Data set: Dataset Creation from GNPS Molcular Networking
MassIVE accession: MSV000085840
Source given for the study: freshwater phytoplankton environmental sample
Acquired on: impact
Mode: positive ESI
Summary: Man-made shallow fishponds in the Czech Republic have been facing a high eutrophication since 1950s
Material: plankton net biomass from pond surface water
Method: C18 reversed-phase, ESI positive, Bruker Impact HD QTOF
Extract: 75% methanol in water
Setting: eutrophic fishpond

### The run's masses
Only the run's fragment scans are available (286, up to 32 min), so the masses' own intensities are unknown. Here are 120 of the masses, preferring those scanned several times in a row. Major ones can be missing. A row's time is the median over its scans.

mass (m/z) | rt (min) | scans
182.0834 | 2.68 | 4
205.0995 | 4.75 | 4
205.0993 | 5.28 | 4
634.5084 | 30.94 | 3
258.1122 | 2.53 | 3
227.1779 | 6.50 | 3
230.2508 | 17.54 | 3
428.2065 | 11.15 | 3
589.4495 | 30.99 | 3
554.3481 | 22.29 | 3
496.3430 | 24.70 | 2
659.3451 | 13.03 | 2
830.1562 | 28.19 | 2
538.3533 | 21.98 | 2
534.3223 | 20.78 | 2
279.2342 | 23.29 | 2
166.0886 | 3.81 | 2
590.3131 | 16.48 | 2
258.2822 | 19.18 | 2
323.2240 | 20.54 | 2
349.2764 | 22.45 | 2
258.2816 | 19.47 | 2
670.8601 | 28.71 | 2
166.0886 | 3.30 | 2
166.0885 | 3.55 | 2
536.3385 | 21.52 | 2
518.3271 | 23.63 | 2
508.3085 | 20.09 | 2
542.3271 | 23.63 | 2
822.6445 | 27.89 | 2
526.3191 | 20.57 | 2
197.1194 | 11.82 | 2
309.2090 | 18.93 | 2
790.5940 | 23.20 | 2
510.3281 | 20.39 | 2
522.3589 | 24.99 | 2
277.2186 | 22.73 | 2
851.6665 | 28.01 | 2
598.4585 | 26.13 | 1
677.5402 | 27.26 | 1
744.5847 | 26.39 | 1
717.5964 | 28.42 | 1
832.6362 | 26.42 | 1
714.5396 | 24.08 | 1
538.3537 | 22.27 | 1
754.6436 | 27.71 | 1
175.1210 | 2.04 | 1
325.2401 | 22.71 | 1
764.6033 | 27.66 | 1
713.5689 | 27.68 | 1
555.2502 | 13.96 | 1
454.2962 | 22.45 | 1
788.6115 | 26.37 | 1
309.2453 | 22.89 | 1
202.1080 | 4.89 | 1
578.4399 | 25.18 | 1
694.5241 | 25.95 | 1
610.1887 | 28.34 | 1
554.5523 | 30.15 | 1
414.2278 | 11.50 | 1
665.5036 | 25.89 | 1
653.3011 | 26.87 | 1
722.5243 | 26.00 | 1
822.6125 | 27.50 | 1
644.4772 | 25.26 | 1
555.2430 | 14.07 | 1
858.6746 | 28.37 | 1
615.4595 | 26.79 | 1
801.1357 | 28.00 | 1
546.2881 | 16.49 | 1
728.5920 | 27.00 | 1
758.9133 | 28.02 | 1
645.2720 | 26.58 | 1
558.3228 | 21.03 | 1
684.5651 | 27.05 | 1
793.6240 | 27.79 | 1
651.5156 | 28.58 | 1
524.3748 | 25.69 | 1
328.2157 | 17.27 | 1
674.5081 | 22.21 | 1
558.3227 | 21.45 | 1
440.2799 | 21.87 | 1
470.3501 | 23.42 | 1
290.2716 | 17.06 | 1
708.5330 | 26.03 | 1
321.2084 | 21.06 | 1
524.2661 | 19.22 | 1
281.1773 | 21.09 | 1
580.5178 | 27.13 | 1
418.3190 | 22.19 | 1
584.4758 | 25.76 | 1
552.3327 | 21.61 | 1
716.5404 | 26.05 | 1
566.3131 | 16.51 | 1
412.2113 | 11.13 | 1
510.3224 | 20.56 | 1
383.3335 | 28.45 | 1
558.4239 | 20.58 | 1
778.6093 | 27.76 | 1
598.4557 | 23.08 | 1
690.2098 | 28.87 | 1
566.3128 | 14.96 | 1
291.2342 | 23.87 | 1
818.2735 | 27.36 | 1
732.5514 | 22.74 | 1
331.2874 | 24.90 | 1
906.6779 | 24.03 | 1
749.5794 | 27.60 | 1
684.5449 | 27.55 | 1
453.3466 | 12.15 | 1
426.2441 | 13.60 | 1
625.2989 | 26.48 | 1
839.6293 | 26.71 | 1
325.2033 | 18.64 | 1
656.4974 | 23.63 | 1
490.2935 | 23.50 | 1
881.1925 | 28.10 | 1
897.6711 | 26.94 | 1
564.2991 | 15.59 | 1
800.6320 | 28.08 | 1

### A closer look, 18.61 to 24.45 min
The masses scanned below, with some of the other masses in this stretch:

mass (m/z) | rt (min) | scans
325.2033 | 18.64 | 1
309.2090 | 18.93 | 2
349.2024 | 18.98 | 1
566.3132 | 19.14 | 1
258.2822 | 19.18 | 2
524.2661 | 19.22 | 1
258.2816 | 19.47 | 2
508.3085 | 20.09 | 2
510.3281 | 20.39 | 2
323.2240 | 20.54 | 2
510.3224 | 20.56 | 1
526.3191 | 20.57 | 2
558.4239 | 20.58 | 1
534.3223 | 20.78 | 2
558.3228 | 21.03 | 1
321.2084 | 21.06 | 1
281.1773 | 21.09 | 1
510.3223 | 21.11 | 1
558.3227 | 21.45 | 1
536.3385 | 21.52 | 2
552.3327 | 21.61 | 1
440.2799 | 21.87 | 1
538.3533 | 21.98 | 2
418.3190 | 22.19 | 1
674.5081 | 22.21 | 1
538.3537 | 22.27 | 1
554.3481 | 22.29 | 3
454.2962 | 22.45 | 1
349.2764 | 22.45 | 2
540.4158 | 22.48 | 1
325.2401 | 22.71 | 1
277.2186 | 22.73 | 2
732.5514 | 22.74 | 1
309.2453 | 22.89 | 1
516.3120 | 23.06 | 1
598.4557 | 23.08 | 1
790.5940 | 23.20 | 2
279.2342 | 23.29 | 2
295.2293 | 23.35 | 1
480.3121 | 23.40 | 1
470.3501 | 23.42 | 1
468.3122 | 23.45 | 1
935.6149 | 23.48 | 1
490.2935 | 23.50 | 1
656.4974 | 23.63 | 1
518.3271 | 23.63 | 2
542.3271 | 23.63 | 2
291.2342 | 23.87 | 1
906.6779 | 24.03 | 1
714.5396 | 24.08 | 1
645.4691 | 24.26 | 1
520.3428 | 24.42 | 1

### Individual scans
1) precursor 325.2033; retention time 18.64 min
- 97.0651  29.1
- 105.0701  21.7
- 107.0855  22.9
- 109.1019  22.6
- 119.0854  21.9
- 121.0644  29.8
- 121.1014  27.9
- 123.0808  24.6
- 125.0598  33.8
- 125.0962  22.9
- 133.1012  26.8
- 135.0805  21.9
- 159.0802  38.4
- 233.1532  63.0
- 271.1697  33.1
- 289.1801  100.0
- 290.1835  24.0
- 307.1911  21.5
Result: Losses from the precursor: H2O to 307.1911, 2 H2O to 289.1801, 3 H2O to 271.1697. Formula candidates: C18H29O5+ 0.90. If C18H29O5+: assigned product ions: 307.1911 C18H27O4+, 289.1801 C18H25O3+, 271.1697 C18H23O2+, 233.1532 C15H21O2+, 159.0802 C11H11O+, 135.0805 C9H11O+, 125.0962 C8H13O+, 125.0598 C7H9O2+, 123.0808 C8H11O+, 121.1014 C9H13+, 121.0644 C8H9O+, 119.0854 C9H11+, 109.1019 C8H13+, 107.0855 C8H11+, 105.0701 C8H9+, 97.0651 C6H9O+. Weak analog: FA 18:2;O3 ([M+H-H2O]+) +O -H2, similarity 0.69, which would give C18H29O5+.

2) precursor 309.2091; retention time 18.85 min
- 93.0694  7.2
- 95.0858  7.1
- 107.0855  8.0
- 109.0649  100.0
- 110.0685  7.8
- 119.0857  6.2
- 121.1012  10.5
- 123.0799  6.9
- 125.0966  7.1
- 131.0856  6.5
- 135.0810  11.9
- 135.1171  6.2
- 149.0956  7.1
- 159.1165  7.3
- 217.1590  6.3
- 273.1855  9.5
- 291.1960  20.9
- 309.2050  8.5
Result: The ion is C18H29O4+. (p = 0.98).
Annotated peaks: m/z 309.2050 C18H29O4+ (precursor) | m/z 291.1960 C18H27O3+ (H2O lost) | m/z 273.1855 C18H25O2+ (2 H2O lost) | m/z 217.1590 C15H21O+ (C3H8O3 lost) | m/z 159.1165 C12H15+ | m/z 149.0956 C10H13O+ | m/z 135.1171 C10H15+ | m/z 135.0810 C9H11O+ | m/z 131.0856 C10H11+ | m/z 125.0966 C8H13O+ | m/z 123.0799 C8H11O+ | m/z 121.1012 C9H13+ | m/z 119.0857 C9H11+ | m/z 109.0649 C7H9O+ | m/z 107.0855 C8H11+ | m/z 95.0858 C7H11+ | m/z 93.0694 C7H9+

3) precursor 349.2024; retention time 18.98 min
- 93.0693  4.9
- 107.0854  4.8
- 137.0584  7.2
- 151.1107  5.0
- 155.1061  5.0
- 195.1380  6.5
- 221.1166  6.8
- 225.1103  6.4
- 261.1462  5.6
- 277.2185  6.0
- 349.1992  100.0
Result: Best ion formula, uncertain: C20H29O5+. (p = 0.72).
Annotated peaks: m/z 349.1992 C20H29O5+ (precursor) | m/z 221.1166 C13H17O3+ | m/z 195.1380 C12H19O2+ | m/z 155.1061 C9H15O2+ | m/z 151.1107 C10H15O+ | m/z 107.0854 C8H11+ | m/z 93.0693 C7H9+

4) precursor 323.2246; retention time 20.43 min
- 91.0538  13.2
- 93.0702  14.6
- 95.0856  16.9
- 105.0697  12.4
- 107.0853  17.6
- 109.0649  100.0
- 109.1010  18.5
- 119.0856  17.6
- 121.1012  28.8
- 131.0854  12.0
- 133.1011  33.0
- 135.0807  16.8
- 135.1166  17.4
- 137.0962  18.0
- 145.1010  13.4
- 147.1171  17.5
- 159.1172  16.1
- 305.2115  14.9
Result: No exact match. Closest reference: Normethandrone, CC1(O)CCC2C3CCC4=CC(=O)CCC4C3CCC21C ([M+H]+ 289.2162), shifted by +34.0055 (+H2O2). Ion C19H31O4+, neutral C19H30O4. The formula is firmer than the structure.
Annotated peaks: m/z 305.2115 C19H29O3+ (H2O lost) | m/z 159.1172 C12H15+ | m/z 147.1171 C11H15+ | m/z 145.1010 C11H13+ | m/z 135.1166 C10H15+ | m/z 135.0807 C9H11O+ | m/z 131.0854 C10H11+ | m/z 121.1012 C9H13+ | m/z 119.0856 C9H11+ | m/z 109.1010 C8H13+ | m/z 109.0649 C7H9O+ | m/z 107.0853 C8H11+ | m/z 105.0697 C8H9+ | m/z 95.0856 C7H11+ | m/z 93.0702 C7H9+ | m/z 91.0538 C7H7+

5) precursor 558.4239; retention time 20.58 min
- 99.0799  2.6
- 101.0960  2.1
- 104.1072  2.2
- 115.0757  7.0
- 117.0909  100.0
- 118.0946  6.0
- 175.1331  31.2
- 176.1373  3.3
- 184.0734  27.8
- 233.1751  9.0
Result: Tentatively PPG (9), CC(O)COC(C)COC(C)COC(C)COC(C)COC(C)COC(C)COC(C)COC(C)CO (C27H56O10, [M+NH4]+). (p = 0.65). Likely class: Organooxygen compounds.
Candidates for C27H56O10 [M+NH4]+, with the chance of each: 0.65 PPG (9), CC(O)COC(C)COC(C)COC(C)COC(C)COC(C)COC(C)COC(C)COC(C)CO | 0.35 none of these
Annotated peaks: m/z 233.1751 C12H25O4+ | m/z 175.1331 C9H19O3+ | m/z 117.0909 C6H13O2+ | m/z 115.0757 C6H11O2+

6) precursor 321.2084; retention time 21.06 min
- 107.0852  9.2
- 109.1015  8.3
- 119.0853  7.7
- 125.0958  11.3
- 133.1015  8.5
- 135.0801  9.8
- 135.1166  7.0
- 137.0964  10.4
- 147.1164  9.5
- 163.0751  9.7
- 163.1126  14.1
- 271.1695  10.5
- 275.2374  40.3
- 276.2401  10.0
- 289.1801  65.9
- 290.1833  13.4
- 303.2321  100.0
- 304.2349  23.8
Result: Best ion formula, uncertain: C19H29O4+. Much of the strong signal is not assigned to this ion.

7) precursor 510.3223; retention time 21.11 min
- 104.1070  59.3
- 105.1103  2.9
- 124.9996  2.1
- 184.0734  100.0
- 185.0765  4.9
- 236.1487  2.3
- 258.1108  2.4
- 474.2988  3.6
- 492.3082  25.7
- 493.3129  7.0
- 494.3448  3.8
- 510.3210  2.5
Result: Tentatively the lipid LPC 16:1;O (C24H48NO8P, [M+H]+). (p = 0.94).
Annotated peaks: m/z 510.3210 C24H49NO8P+ (precursor) | m/z 492.3082 C24H47NO7P+ (H2O lost) | m/z 104.1070 C5H14NO+

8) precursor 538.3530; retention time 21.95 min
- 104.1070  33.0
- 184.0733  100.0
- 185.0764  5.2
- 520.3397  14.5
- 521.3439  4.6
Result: Likely formula C26H52NO8P ([M+H]+, ion C26H53NO8P+). (p = 0.97). Likely class: Glycerophospholipids.
Annotated peaks: m/z 520.3397 C26H51NO7P+ (H2O lost) | m/z 104.1070 C5H14NO+

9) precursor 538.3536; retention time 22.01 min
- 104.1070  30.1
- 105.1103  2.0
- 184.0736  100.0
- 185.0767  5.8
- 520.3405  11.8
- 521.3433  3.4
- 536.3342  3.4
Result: Likely formula C26H52NO8P ([M+H]+, ion C26H53NO8P+). (p = 0.98). Likely class: Glycerophospholipids.
Annotated peaks: m/z 520.3405 C26H51NO7P+ (H2O lost) | m/z 104.1070 C5H14NO+

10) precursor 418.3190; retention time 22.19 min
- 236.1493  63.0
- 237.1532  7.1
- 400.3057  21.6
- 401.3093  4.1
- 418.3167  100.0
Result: Best ion formula, uncertain: C22H44NO6+. (p = 0.59).
Annotated peaks: m/z 418.3167 C22H44NO6+ (precursor) | m/z 400.3057 C22H42NO5+ (H2O lost) | m/z 236.1493 C10H22NO5+

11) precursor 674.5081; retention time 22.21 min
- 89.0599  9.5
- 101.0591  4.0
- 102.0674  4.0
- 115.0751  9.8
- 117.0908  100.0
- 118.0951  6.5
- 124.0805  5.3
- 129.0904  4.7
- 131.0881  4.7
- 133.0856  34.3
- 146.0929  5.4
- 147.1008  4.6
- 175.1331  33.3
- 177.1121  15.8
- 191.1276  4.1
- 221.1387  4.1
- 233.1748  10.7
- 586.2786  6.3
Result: Tentatively PPG (11), CC(O)COC(C)COC(C)COC(C)COC(C)COC(C)COC(C)COC(C)COC(C)COC(C)COC(C)CO (C33H68O12, [M+NH4]+). (p = 0.64). Likely class: Organooxygen compounds.
Candidates for C33H68O12 [M+NH4]+, with the chance of each: 0.64 PPG (11), CC(O)COC(C)COC(C)COC(C)COC(C)COC(C)COC(C)COC(C)COC(C)COC(C)COC(C)CO | 0.36 none of these
Annotated peaks: m/z 233.1748 C12H25O4+ | m/z 221.1387 C10H21O5+ | m/z 191.1276 C9H19O4+ | m/z 177.1121 C8H17O4+ | m/z 175.1331 C9H19O3+ | m/z 147.1008 C7H15O3+ | m/z 129.0904 C7H13O2+ | m/z 117.0908 C6H13O2+ | m/z 115.0751 C6H11O2+ | m/z 89.0599 C4H9O2+

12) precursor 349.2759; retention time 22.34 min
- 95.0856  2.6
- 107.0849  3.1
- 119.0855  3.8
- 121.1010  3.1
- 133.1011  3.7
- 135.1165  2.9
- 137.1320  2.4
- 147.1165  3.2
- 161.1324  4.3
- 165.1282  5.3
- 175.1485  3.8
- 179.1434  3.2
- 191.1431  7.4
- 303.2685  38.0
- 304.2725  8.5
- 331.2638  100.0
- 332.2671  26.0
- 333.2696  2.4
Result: Likely formula C22H36O3 ([M+H]+, ion C22H37O3+). (p = 0.83).
Annotated peaks: m/z 331.2638 C22H35O2+ (H2O lost) | m/z 303.2685 C21H35O+ (CH2O2 lost) | m/z 191.1431 C13H19O+ | m/z 165.1282 C11H17O+ | m/z 161.1324 C12H17+

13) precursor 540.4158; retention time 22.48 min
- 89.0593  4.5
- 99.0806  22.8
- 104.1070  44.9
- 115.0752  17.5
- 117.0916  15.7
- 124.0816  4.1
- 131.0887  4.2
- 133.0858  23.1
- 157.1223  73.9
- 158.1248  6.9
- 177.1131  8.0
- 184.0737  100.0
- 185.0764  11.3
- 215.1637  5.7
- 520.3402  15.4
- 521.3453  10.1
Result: Fragments with one fitting formula: 117.0916 C6H13O2+, 104.1070 C5H14NO+. Often a marker: 104.1070 (choline); isomers are possible. Formula candidates: C27H58NO9+ 0.22.

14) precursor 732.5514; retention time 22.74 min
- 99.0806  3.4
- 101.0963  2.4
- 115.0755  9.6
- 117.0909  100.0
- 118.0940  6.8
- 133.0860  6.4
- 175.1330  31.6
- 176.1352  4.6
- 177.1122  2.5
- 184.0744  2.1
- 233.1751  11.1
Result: [M+NH4]+ of C36H74O13, probably PPG (12), CC(O)COC(C)COC(C)COC(C)COC(C)COC(C)COC(C)COC(C)COC(C)COC(C)COC(C)COC(C)CO. (p = 0.88). Likely class: Organooxygen compounds.
Candidates for C36H74O13 [M+NH4]+, with the chance of each: 0.88 PPG (12), CC(O)COC(C)COC(C)COC(C)COC(C)COC(C)COC(C)COC(C)COC(C)COC(C)COC(C)COC(C)CO | 0.12 none of these
Annotated peaks: m/z 233.1751 C12H25O4+ | m/z 175.1330 C9H19O3+ | m/z 117.0909 C6H13O2+ | m/z 115.0755 C6H11O2+

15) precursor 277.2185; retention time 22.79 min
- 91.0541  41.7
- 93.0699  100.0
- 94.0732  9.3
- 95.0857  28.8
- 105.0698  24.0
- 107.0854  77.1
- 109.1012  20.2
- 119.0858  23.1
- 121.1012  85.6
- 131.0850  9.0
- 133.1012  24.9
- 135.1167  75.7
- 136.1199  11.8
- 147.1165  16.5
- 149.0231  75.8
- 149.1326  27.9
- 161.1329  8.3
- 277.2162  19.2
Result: The ion is C18H29O2+. (p = 1.00).
Annotated peaks: m/z 277.2162 C18H29O2+ (precursor) | m/z 161.1329 C12H17+ | m/z 149.1326 C11H17+ | m/z 147.1165 C11H15+ | m/z 135.1167 C10H15+ | m/z 131.0850 C10H11+ | m/z 121.1012 C9H13+ | m/z 119.0858 C9H11+ | m/z 109.1012 C8H13+ | m/z 107.0854 C8H11+ | m/z 105.0698 C8H9+ | m/z 95.0857 C7H11+ | m/z 93.0699 C7H9+ | m/z 91.0541 C7H7+

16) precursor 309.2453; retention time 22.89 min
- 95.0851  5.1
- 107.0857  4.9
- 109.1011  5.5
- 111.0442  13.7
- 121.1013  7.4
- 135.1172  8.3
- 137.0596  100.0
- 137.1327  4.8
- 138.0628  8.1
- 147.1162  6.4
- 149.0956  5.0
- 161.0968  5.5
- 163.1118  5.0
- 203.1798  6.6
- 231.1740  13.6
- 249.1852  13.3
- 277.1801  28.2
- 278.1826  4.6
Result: Formula candidates: C19H33O3+ 0.62. If C19H33O3+: assigned ions: 249.1852 C16H25O2+, 231.1740 C16H23O+, 203.1798 C15H23+, 163.1118 C11H15O+, 161.0968 C11H13O+, 149.0956 C10H13O+, 147.1162 C11H15+, 137.1327 C10H17+, 137.0596 C8H9O2+, 135.1172 C10H15+, 121.1013 C9H13+, 111.0442 C6H7O2+, 109.1011 C8H13+, 107.0857 C8H11+, 95.0851 C7H11+.

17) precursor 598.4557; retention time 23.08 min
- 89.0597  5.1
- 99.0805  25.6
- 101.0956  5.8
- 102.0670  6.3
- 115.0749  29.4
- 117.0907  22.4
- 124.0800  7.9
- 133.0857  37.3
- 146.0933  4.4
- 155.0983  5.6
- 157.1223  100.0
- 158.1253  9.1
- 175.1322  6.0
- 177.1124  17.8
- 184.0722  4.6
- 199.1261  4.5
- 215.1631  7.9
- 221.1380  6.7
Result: Best ion formula, uncertain: C30H64NO10+. (p = 0.54).
Candidates for C30H60O10 [M+NH4]+, with the chance of each: 0.12 C=CCOCC(C)OCC(C)OCC(C)OCC(C)OCC(C)OCC(C)OCC(C)OCC(C)OCC(C)O (in silico) | 0.88 none of these
Annotated peaks: m/z 221.1380 C10H21O5+ | m/z 215.1631 C12H23O3+ | m/z 177.1124 C8H17O4+ | m/z 175.1322 C9H19O3+ | m/z 157.1223 C9H17O2+ | m/z 117.0907 C6H13O2+ | m/z 115.0749 C6H11O2+ | m/z 101.0956 C6H13O+ | m/z 99.0805 C6H11O+ | m/z 89.0597 C4H9O2+

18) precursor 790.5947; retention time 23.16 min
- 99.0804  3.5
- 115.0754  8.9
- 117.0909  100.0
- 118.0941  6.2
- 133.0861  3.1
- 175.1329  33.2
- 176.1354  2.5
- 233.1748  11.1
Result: [M+NH4]+ of C39H80O14, probably CC(O)COC(C)COC(C)COC(C)COC(C)COC(C)COC(C)COC(C)COC(C)COC(C)COC(C)COC(C)COC(C)CO. (p = 0.75). Likely class: Organooxygen compounds.
Candidates for C39H80O14 [M+NH4]+, with the chance of each: 0.75 CC(O)COC(C)COC(C)COC(C)COC(C)COC(C)COC(C)COC(C)COC(C)COC(C)COC(C)COC(C)COC(C)CO | 0.25 none of these
Annotated peaks: m/z 233.1748 C12H25O4+ | m/z 175.1329 C9H19O3+ | m/z 117.0909 C6H13O2+ | m/z 115.0754 C6H11O2+

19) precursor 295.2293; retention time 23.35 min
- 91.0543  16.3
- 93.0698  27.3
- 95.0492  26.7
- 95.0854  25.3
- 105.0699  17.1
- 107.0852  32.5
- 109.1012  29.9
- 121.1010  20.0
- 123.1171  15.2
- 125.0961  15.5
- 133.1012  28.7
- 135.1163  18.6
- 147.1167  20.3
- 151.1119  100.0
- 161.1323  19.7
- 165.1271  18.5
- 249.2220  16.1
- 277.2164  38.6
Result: Likely the lipid FA 18:3;O (C18H30O3, [M+H]+). (p = 0.70).
Annotated peaks: m/z 277.2164 C18H29O2+ (H2O lost) | m/z 249.2220 C17H29O+ (CH2O2 lost) | m/z 165.1271 C11H17O+ | m/z 161.1323 C12H17+ | m/z 151.1119 C10H15O+ | m/z 147.1167 C11H15+ | m/z 135.1163 C10H15+ | m/z 125.0961 C8H13O+ | m/z 123.1171 C9H15+ | m/z 121.1010 C9H13+ | m/z 109.1012 C8H13+ | m/z 107.0852 C8H11+ | m/z 105.0699 C8H9+ | m/z 95.0854 C7H11+ | m/z 95.0492 C6H7O+ | m/z 93.0698 C7H9+ | m/z 91.0543 C7H7+

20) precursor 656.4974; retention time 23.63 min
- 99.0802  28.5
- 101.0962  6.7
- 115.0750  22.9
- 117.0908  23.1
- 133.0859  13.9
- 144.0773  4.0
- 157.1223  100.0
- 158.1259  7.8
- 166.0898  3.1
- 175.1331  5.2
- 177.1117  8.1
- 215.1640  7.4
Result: Likely formula C33H66O11 ([M+NH4]+, ion C33H70NO11+). (p = 0.80).
Candidates for C33H66O11 [M+NH4]+, with the chance of each: 0.09 C=CCOCC(C)OCC(C)OCC(C)OCC(C)OCC(C)OCC(C)OCC(C)OCC(C)OCC(C)OCC(C)O (in silico) | 0.06 C=CCOC(C)COC(C)COC(C)COC(C)COC(C)COC(C)COC(C)COC(C)COC(C)COC(C)CO (in silico) | 0.05 C=CCOCCCOCCCOCCCOCCCOCCCOCCCOCCCOCCCOCCCOCC(C)O | 0.03 CCC(C)(C)C(=O)OCC(C)OCC(C)OCC(C)OCC(C)OCC(C)OCC(C)OCC(C)OCC(C)OCC(C)O | 0.77 none of these
Annotated peaks: m/z 215.1640 C12H23O3+ | m/z 177.1117 C8H17O4+ | m/z 175.1331 C9H19O3+ | m/z 157.1223 C9H17O2+ | m/z 117.0908 C6H13O2+ | m/z 115.0750 C6H11O2+ | m/z 101.0962 C6H13O+ | m/z 99.0802 C6H11O+

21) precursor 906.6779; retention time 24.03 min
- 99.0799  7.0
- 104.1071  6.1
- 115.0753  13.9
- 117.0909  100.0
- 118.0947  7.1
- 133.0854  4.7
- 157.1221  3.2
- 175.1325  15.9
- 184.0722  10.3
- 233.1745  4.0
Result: [M+NH4]+ of C45H92O16, probably CC(O)COC(C)COC(C)COC(C)COC(C)COC(C)COC(C)COC(C)COC(C)COC(C)COC(C)COC(C)COC(C)COC(C)COC(C)CO. (p = 0.75). Likely class: Organooxygen compounds.
Candidates for C45H92O16 [M+NH4]+, with the chance of each: 0.75 CC(O)COC(C)COC(C)COC(C)COC(C)COC(C)COC(C)COC(C)COC(C)COC(C)COC(C)COC(C)COC(C)COC(C)COC(C)CO | 0.25 none of these
Annotated peaks: m/z 233.1745 C12H25O4+ | m/z 175.1325 C9H19O3+ | m/z 117.0909 C6H13O2+ | m/z 115.0753 C6H11O2+ | m/z 99.0799 C6H11O+

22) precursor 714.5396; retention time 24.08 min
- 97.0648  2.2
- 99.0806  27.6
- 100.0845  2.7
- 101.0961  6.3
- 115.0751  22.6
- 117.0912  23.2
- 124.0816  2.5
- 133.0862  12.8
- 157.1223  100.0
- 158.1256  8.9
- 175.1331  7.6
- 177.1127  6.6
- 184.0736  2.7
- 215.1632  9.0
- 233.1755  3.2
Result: Best ion formula, uncertain: C36H76NO12+. (p = 0.69).
Candidates for C36H72O12 [M+NH4]+, with the chance of each: 0.17 C=CCOCC(C)OCC(C)OCC(C)OCC(C)OCC(C)OCC(C)OCC(C)OCC(C)OCC(C)OCC(C)OCC(C)O (in silico) | 0.83 none of these
Annotated peaks: m/z 215.1632 C12H23O3+ | m/z 177.1127 C8H17O4+ | m/z 175.1331 C9H19O3+ | m/z 157.1223 C9H17O2+ | m/z 117.0912 C6H13O2+ | m/z 115.0751 C6H11O2+ | m/z 101.0961 C6H13O+ | m/z 99.0806 C6H11O+

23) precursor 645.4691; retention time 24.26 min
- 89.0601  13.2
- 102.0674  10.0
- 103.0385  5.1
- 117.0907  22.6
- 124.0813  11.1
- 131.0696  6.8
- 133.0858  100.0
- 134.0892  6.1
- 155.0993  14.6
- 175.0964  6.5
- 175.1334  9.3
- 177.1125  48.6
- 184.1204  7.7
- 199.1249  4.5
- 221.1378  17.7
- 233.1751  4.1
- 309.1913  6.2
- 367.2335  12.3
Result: Fragments with one fitting formula: 103.0385 C4H7O3+, 89.0601 C4H9O2+.

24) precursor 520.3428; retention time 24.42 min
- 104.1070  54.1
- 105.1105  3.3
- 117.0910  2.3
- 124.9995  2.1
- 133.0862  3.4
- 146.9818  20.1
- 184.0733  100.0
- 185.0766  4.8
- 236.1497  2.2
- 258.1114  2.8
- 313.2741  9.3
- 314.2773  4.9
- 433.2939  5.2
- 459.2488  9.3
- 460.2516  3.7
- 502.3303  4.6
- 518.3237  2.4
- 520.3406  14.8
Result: Tentatively the lipid LPC 18:2 (C26H50NO7P, [M+H]+). (p = 0.54).
Annotated peaks: m/z 520.3406 C26H51NO7P+ (precursor) | m/z 502.3303 C26H49NO6P+ (H2O lost) | m/z 313.2741 C19H37O3+ | m/z 104.1070 C5H14NO+

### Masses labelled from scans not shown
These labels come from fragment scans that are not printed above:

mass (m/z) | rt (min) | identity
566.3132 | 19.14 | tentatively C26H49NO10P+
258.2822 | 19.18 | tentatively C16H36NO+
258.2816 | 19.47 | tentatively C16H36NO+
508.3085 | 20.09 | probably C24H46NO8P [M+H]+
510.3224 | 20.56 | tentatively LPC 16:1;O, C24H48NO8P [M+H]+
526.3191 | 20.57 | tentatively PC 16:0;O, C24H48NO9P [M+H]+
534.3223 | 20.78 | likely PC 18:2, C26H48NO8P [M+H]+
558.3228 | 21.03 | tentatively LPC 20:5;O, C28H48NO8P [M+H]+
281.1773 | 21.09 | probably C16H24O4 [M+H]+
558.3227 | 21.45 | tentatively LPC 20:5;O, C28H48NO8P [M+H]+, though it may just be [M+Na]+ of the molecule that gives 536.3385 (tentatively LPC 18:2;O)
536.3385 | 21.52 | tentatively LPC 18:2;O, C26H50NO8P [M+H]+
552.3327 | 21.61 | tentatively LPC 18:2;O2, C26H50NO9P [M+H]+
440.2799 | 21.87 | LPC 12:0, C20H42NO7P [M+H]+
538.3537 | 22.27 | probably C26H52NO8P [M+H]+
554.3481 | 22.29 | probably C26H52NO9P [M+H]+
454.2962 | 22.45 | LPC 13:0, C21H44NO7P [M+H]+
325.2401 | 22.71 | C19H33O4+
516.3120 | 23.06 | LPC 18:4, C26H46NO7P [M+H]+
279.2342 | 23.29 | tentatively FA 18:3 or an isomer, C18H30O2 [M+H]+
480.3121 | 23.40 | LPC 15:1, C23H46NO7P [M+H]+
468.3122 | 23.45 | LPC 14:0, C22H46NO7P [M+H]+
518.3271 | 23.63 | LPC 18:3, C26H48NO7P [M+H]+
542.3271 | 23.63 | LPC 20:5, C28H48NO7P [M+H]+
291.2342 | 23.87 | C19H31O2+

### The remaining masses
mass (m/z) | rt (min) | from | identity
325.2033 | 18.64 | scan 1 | unknown
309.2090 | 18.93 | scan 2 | C18H29O4+
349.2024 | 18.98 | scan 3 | tentatively C20H29O5+
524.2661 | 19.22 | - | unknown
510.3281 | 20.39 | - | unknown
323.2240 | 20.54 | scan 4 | probably C19H30O4 [M+H]+
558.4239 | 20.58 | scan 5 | tentatively PPG (9), C27H56O10 [M+NH4]+, usually a lab contaminant
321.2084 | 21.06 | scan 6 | tentatively C19H29O4+ (the spectrum may be mixed)
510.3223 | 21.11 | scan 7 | tentatively LPC 16:1;O, C24H48NO8P [M+H]+
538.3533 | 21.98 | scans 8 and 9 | probably C26H52NO8P [M+H]+
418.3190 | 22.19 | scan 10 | tentatively C22H44NO6+
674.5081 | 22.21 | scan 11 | tentatively PPG (11), C33H68O12 [M+NH4]+, usually a lab contaminant
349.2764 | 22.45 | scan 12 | probably C22H36O3 [M+H]+
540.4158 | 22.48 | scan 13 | unknown
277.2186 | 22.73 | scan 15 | C18H29O2+
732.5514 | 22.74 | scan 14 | likely PPG (12), C36H74O13 [M+NH4]+, usually a lab contaminant
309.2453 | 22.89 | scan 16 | unknown
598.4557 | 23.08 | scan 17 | tentatively C30H64NO10+
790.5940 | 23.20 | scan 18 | likely CC(O)COC(C)COC(C)COC(C)COC(C)COC(C)COC(C)COC(C)COC(C)COC(C)COC(C)COC(C)COC(C)CO, C39H80O14 [M+NH4]+, usually a lab contaminant
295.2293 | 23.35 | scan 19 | likely FA 18:3;O, C18H30O3 [M+H]+
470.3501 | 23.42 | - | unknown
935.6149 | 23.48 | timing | probably [2M+H]+ of the molecule that gives 468.3122 (LPC 14:0)
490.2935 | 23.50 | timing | probably [M+Na]+ of the molecule that gives 468.3122 (LPC 14:0)
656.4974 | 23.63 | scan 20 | probably C33H66O11 [M+NH4]+
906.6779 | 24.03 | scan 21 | likely CC(O)COC(C)COC(C)COC(C)COC(C)COC(C)COC(C)COC(C)COC(C)COC(C)COC(C)COC(C)COC(C)COC(C)COC(C)CO, C45H92O16 [M+NH4]+, usually a lab contaminant
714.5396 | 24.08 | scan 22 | tentatively C36H76NO12+
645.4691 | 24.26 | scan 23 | unknown
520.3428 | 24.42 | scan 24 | tentatively LPC 18:2, C26H50NO7P [M+H]+

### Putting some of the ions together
- At 23.45 min, 3 masses probably come from one molecule, LPC 14:0 (C22H46NO7P): 468.3122 [M+H]+, 490.2935 [M+Na]+ and 935.6149 [2M+H]+.